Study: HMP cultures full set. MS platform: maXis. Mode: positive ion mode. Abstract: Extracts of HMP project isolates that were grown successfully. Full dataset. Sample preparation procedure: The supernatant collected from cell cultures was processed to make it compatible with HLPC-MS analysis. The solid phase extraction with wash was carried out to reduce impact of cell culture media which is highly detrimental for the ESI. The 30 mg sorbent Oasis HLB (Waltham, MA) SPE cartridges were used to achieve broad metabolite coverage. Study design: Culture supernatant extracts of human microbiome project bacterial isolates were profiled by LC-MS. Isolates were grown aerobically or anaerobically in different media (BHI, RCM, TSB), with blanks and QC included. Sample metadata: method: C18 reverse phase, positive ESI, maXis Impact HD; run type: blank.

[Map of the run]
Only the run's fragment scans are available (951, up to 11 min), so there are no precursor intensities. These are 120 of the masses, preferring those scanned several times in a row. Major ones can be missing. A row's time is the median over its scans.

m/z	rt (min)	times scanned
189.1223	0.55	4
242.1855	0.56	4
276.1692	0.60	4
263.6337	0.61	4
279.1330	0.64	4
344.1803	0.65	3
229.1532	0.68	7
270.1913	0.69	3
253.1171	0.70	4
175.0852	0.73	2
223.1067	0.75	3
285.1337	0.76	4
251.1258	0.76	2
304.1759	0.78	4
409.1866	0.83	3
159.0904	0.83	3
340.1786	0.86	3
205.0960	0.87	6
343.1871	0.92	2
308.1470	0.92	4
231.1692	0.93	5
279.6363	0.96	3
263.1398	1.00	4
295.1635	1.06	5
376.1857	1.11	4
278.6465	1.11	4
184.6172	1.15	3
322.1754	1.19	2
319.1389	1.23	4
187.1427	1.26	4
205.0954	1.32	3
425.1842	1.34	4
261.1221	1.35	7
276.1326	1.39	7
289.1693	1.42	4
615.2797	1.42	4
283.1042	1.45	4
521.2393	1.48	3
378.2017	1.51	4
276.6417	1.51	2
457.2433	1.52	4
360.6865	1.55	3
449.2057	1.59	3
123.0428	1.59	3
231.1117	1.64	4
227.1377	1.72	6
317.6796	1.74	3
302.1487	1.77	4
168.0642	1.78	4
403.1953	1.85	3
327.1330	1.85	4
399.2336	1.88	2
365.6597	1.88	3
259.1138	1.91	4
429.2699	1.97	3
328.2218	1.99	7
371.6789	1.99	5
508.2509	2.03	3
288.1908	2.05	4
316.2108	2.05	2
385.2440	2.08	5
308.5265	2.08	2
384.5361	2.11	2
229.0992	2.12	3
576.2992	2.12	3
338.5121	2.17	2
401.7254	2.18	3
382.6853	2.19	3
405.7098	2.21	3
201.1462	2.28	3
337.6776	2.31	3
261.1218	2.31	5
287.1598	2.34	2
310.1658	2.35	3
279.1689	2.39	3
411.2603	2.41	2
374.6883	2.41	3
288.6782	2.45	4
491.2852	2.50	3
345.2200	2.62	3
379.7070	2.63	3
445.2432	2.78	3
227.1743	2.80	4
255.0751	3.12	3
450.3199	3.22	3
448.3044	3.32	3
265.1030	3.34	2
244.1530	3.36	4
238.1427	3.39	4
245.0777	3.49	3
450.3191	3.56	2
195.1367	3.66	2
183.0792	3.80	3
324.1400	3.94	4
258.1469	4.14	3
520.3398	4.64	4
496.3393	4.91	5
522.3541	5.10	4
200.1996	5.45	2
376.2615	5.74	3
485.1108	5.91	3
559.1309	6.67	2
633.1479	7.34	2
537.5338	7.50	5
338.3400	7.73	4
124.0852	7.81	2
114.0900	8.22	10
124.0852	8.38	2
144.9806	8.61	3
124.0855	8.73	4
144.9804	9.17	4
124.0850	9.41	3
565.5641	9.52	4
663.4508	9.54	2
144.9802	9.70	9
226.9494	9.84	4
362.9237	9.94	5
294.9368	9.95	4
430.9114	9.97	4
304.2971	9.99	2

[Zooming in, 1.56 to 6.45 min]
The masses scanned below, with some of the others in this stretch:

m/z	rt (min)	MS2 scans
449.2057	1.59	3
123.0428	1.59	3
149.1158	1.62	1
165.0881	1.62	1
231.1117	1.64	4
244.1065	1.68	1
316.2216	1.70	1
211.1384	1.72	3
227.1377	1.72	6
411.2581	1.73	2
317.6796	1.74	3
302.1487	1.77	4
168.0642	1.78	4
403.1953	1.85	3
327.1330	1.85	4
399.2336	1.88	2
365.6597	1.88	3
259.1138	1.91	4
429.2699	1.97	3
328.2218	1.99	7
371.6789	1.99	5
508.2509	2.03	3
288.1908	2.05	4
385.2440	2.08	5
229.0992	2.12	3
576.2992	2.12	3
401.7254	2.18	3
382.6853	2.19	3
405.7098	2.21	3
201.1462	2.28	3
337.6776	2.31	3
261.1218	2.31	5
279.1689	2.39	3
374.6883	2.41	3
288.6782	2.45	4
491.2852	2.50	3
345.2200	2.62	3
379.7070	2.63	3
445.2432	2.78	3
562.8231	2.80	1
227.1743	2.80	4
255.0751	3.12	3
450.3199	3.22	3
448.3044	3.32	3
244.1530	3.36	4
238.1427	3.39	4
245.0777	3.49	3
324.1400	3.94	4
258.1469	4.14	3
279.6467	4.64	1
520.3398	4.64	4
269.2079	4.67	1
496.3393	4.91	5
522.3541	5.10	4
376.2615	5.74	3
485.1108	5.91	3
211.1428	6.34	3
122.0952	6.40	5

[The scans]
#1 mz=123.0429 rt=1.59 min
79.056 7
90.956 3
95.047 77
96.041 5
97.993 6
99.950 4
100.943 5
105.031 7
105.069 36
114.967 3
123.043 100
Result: The ion is C7H7O2+. This scan alone may not settle the call.
Structure candidates for C7H6O2 [M+H]+, most likely first:
  4-hydroxybenzaldehyde, O=Cc1ccc(O)cc1 0.13
  3-Hydroxybenzaldehyde, O=Cc1cccc(O)c1 0.07
  2-Hydroxybenzaldehyde, O=Cc1ccccc1O 0.04
  not listed 0.76
Assigned peaks:
  m/z 95.047 C6H7O+ loss of CO
  m/z 123.043 precursor

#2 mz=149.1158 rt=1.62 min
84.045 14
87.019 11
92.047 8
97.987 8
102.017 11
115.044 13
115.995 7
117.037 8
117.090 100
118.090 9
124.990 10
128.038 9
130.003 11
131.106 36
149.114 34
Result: Tentative composition C7H17O3+. This spectrum alone may not be enough to confirm it.
Assigned peaks:
  m/z 117.090 C6H13O2+ loss of CH4O
  m/z 131.106 C7H15O2+ loss of H2O
  m/z 149.114 precursor

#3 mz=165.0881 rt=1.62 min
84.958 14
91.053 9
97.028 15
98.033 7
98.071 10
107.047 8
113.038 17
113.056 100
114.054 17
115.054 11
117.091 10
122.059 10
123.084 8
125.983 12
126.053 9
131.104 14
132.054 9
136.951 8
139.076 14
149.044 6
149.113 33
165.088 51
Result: Low-mass fragments fit 117.091 C6H13O2+, 91.053 C7H7+.

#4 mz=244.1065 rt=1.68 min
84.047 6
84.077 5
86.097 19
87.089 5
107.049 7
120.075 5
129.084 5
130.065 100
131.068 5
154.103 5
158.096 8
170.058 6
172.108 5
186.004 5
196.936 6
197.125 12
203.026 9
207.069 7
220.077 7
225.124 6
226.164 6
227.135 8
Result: Likely formula C13H13N3O2 ([M+H]+, ion C13H14N3O2+).
Assigned peaks:
  m/z 107.049 C7H7O+ loss of C6H7N3O
  m/z 130.065 C9H8N+ loss of C4H6N2O2
  m/z 170.058 C11H8NO+ loss of C2H6N2O

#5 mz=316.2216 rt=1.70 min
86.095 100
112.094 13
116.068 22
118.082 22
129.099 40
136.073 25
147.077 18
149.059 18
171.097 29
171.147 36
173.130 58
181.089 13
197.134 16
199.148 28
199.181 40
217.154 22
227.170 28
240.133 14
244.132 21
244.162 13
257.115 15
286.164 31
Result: Tentative composition C15H30N3O4+.

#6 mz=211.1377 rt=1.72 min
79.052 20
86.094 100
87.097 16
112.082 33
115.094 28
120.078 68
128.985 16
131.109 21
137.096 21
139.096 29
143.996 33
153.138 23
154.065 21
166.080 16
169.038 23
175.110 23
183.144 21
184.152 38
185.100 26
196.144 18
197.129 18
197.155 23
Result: Precursor loses C2H7N to 166.080.

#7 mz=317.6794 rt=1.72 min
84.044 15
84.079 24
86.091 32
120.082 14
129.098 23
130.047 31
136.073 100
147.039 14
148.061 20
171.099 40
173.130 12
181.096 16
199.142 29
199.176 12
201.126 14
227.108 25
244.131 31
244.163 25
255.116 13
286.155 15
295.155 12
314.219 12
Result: Low-mass fragments fit 84.079 C5H10N+, 84.044 C4H6NO+. Possible markers: 84.079 (lysine or pipecolate immonium).

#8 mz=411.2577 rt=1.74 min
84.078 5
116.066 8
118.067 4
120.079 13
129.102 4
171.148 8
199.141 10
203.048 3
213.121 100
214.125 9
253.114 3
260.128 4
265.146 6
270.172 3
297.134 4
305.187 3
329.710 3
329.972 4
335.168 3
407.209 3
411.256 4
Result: Likely formula C20H34N4O5 ([M+H]+, ion C20H35N4O5+). This scan alone may not settle the call.
Structure candidates for C20H34N4O5 [M+H]+, most likely first:
  CC(C)C(N)C(=O)NC(C(=O)N1CCCC1C(=O)N1CCCC1C(=O)O)C(C)C 0.26
  CC(C)C(N)C(=O)N1CCCC1C(=O)OC(=O)C1CCCN1C(=O)C(N)C(C)C 0.03
  not listed 0.71
Assigned peaks:
  m/z 171.148 C9H19N2O+
  m/z 213.121 C10H17N2O3+ loss of C10H18N2O2
  m/z 411.256 precursor

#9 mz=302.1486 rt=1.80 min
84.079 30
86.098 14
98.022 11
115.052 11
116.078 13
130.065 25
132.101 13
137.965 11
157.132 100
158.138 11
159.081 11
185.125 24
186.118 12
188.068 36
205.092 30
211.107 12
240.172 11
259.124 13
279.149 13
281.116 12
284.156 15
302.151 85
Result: Low-mass fragments fit 130.065 C9H8N+, 98.022 C4H4NO2+, 84.079 C5H10N+. Possible markers: 130.065 (indole methylene), 84.079 (lysine or pipecolate immonium).

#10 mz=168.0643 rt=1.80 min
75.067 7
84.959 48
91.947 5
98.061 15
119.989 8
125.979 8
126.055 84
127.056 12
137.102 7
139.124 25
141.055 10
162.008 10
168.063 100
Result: The ion is C8H10NO3+. This scan alone may not settle the call.

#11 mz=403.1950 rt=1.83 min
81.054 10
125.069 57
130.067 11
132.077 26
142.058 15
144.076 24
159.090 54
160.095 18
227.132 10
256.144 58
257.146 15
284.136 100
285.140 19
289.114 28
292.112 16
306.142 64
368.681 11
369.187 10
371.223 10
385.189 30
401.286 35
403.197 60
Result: [M+H]+ of C20H26N4O5; a weak lead is CC(O)C(NC(=O)C(Cc1c[nH]c2ccccc12)NC(=O)C1CCCN1)C(=O)O or something close to it. Class: Carboxylic acids and derivatives.
Assigned peaks:
  m/z 144.076 C5H10N3O2+
  m/z 159.090 C10H11N2+
  m/z 227.132 C6H19N4O5+ loss of C14H8
  m/z 256.144 C17H20O2+•
  m/z 284.136 C16H18N3O2+ loss of C4H9NO3
  m/z 289.114 C15H17N2O4+ loss of C5H10N2O
  m/z 292.112 C13H16N4O4+•
  m/z 306.142 C15H20N3O4+ loss of C5H7NO
  m/z 403.197 precursor

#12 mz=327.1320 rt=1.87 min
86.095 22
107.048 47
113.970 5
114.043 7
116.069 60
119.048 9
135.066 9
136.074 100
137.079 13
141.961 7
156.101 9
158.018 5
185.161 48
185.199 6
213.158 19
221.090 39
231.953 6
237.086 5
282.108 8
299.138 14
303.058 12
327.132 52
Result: Likely O=C1NC(Cc2ccc(O)cc2)C(=O)NC1Cc1ccc(O)cc1 or a close isomer (C18H18N2O4, [M+H]+). Class: Carboxylic acids and derivatives.
Assigned peaks:
  m/z 86.095 C5H12N+
  m/z 107.048 C7H7O+
  m/z 116.069 C5H10NO2+
  m/z 119.048 C8H7O+
  m/z 136.074 C8H10NO+ loss of C10H9NO3
  m/z 156.101 C8H14NO2+ loss of C10H5NO2
  m/z 221.090 C11H13N2O3+ loss of C7H6O
  m/z 237.086 C11H13N2O4+ loss of C7H6
  m/z 282.108 C17H16NO3+ loss of CH3NO
  m/z 299.138 C17H19N2O3+ loss of CO
  m/z 327.132 precursor

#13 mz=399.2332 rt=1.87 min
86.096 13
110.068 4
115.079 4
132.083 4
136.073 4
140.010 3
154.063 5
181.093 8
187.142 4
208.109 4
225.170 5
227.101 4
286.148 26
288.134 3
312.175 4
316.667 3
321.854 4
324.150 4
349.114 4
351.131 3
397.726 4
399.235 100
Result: Likely formula C17H30N6O5 ([M+H]+, ion C17H31N6O5+). This scan alone may not settle the call.
Assigned peaks:
  m/z 86.096 C5H12N+
  m/z 136.073 C6H8N4+•
  m/z 140.010 C6H4O4+•
  m/z 154.063 C11H8N+
  m/z 187.142 C9H19N2O2+
  m/z 227.101 C10H15N2O4+ loss of C7H16N4O
  m/z 286.148 C11H20N5O4+ loss of C6H11NO
  m/z 312.175 C14H24N4O4+•
  m/z 324.150 C13H20N6O4+•
  m/z 399.235 precursor

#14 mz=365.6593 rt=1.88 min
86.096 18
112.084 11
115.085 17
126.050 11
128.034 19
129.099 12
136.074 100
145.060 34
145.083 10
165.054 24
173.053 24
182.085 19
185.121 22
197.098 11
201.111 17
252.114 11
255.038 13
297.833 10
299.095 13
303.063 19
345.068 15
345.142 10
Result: Low-mass fragments fit 115.085 C5H11N2O+, 86.096 C5H12N+. Possible markers: 86.096 (leucine or isoleucine immonium).

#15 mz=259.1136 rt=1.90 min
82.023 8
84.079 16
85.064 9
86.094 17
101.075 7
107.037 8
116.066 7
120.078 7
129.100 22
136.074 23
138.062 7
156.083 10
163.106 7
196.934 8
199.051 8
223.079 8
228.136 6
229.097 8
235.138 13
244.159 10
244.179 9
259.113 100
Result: Low-mass fragments fit 163.106 C6H15N2O3+, 84.079 C5H10N+. Possible markers: 84.079 (lysine or pipecolate immonium).

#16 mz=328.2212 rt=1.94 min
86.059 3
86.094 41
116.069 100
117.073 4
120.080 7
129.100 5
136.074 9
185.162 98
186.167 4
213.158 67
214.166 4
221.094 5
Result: Likely formula C16H29N3O4 ([M+H]+, ion C16H30N3O4+). Class: Carboxylic acids and derivatives.
Structure candidates for C16H29N3O4 [M+H]+, most likely first:
  Val-Leu-Pro, CC(C)CC(NC(=O)C(N)C(C)C)C(=O)N1CCCC1C(=O)O 0.29
  Val-Ile-Pro, CCC(C)C(NC(=O)C(N)C(C)C)C(=O)N1CCCC1C(=O)O 0.14
  Ile-Val-Pro, CCC(C)C(N)C(=O)NC(C(=O)N1CCCC1C(=O)O)C(C)C 0.06
  Leu-Val-Pro, CC(C)CC(N)C(=O)NC(C(=O)N1CCCC1C(=O)O)C(C)C 0.05
  not listed 0.46
Assigned peaks:
  m/z 116.069 C5H10NO2+
  m/z 120.080 C8H10N+
  m/z 129.100 C6H13N2O+ loss of C10H17NO3
  m/z 136.074 C8H10NO+ loss of C8H20N2O3
  m/z 185.162 C10H21N2O+ loss of C6H9NO3
  m/z 213.158 C11H21N2O2+ loss of C5H9NO2

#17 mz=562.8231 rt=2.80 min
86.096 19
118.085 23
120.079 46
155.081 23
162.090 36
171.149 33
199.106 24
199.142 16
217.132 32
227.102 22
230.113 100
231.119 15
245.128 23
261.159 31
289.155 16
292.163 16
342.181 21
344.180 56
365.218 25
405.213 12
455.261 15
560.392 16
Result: Low-mass fragments fit 120.079 C8H10N+, 118.085 C5H12NO2+, 86.096 C5H12N+. Possible markers: 120.079 (phenylalanine immonium), 86.096 (leucine or isoleucine immonium).

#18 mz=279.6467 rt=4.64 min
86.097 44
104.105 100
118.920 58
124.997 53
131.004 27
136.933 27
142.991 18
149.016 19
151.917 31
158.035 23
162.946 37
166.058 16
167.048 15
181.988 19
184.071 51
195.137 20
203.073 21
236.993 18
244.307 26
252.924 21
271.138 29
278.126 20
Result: Not annotated.

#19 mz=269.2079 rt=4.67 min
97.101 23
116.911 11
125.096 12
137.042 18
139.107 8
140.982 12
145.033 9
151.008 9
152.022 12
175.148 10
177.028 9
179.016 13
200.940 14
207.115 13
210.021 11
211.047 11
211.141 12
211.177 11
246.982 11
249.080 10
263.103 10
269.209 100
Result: No confident match or formula.

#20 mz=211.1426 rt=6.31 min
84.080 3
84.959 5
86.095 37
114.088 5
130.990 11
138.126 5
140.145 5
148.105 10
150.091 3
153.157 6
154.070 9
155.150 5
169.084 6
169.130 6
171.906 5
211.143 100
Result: Likely formula C11H18N2O2 ([M+H]+, ion C11H19N2O2+).

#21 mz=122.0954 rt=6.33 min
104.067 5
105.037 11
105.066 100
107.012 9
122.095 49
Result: The ion is C8H12N+. This scan alone may not settle the call.

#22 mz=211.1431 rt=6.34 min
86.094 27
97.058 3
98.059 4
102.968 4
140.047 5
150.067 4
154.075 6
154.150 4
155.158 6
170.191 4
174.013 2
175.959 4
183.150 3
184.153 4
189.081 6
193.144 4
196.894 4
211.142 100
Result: Likely formula C11H18N2O2 ([M+H]+, ion C11H19N2O2+).

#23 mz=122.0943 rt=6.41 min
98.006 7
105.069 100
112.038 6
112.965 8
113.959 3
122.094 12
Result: Precursor loses NH3 to 105.069. Low-mass fragments fit 105.069 C8H9+.

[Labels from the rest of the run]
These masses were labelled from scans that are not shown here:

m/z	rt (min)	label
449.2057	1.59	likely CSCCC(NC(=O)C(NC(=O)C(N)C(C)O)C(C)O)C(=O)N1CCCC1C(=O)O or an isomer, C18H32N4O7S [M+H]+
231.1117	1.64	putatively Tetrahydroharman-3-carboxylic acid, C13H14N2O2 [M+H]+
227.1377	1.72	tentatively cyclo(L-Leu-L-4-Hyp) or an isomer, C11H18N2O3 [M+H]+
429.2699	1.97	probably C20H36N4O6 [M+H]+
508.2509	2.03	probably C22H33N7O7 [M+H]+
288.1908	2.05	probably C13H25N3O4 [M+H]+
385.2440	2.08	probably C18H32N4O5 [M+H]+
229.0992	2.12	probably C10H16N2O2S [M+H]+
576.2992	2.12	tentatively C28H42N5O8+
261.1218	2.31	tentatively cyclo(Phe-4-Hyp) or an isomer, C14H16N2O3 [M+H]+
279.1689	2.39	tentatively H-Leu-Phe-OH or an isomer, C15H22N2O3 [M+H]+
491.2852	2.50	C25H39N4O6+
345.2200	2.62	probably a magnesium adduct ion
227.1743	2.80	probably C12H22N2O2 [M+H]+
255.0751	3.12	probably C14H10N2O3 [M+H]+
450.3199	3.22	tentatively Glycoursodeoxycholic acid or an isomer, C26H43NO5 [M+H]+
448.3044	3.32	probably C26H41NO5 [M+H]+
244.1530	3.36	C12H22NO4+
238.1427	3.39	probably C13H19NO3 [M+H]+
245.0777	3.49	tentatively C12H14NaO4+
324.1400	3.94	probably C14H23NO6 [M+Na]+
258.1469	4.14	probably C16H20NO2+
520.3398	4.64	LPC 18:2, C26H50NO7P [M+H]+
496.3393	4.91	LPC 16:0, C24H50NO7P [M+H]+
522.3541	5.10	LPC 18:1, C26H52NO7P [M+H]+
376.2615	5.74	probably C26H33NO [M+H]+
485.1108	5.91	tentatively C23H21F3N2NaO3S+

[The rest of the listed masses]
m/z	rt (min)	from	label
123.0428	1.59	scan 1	probably C7H7O2+
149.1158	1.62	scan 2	tentatively C7H17O3+
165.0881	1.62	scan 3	unassigned
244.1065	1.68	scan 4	probably C13H13N3O2 [M+H]+
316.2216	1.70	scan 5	tentatively C15H30N3O4+
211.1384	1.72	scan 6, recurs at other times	unassigned (perhaps background, or a peak's tail)
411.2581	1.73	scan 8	probably C20H34N4O5 [M+H]+
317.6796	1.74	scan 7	unassigned
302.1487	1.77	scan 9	unassigned
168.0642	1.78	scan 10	probably C8H10NO3+
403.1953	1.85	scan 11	tentatively CC(O)C(NC(=O)C(Cc1c[nH]c2ccccc12)NC(=O)C1CCCN1)C(=O)O or an isomer, C20H26N4O5 [M+H]+
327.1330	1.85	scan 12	likely O=C1NC(Cc2ccc(O)cc2)C(=O)NC1Cc1ccc(O)cc1 or an isomer, C18H18N2O4 [M+H]+
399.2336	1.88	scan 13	probably C17H30N6O5 [M+H]+
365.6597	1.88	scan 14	unassigned
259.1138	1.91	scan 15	unassigned
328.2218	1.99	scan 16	probably C16H29N3O4 [M+H]+
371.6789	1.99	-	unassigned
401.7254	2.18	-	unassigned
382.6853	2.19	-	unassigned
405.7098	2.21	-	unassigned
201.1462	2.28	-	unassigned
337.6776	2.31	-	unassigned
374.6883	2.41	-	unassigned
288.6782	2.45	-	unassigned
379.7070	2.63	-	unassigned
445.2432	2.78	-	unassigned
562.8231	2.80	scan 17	unassigned
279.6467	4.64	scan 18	unassigned
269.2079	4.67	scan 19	unassigned
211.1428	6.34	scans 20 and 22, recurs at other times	probably C11H18N2O2 [M+H]+ (perhaps background, or a peak's tail)
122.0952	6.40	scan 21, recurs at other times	probably C8H12N+ (perhaps background, or a peak's tail)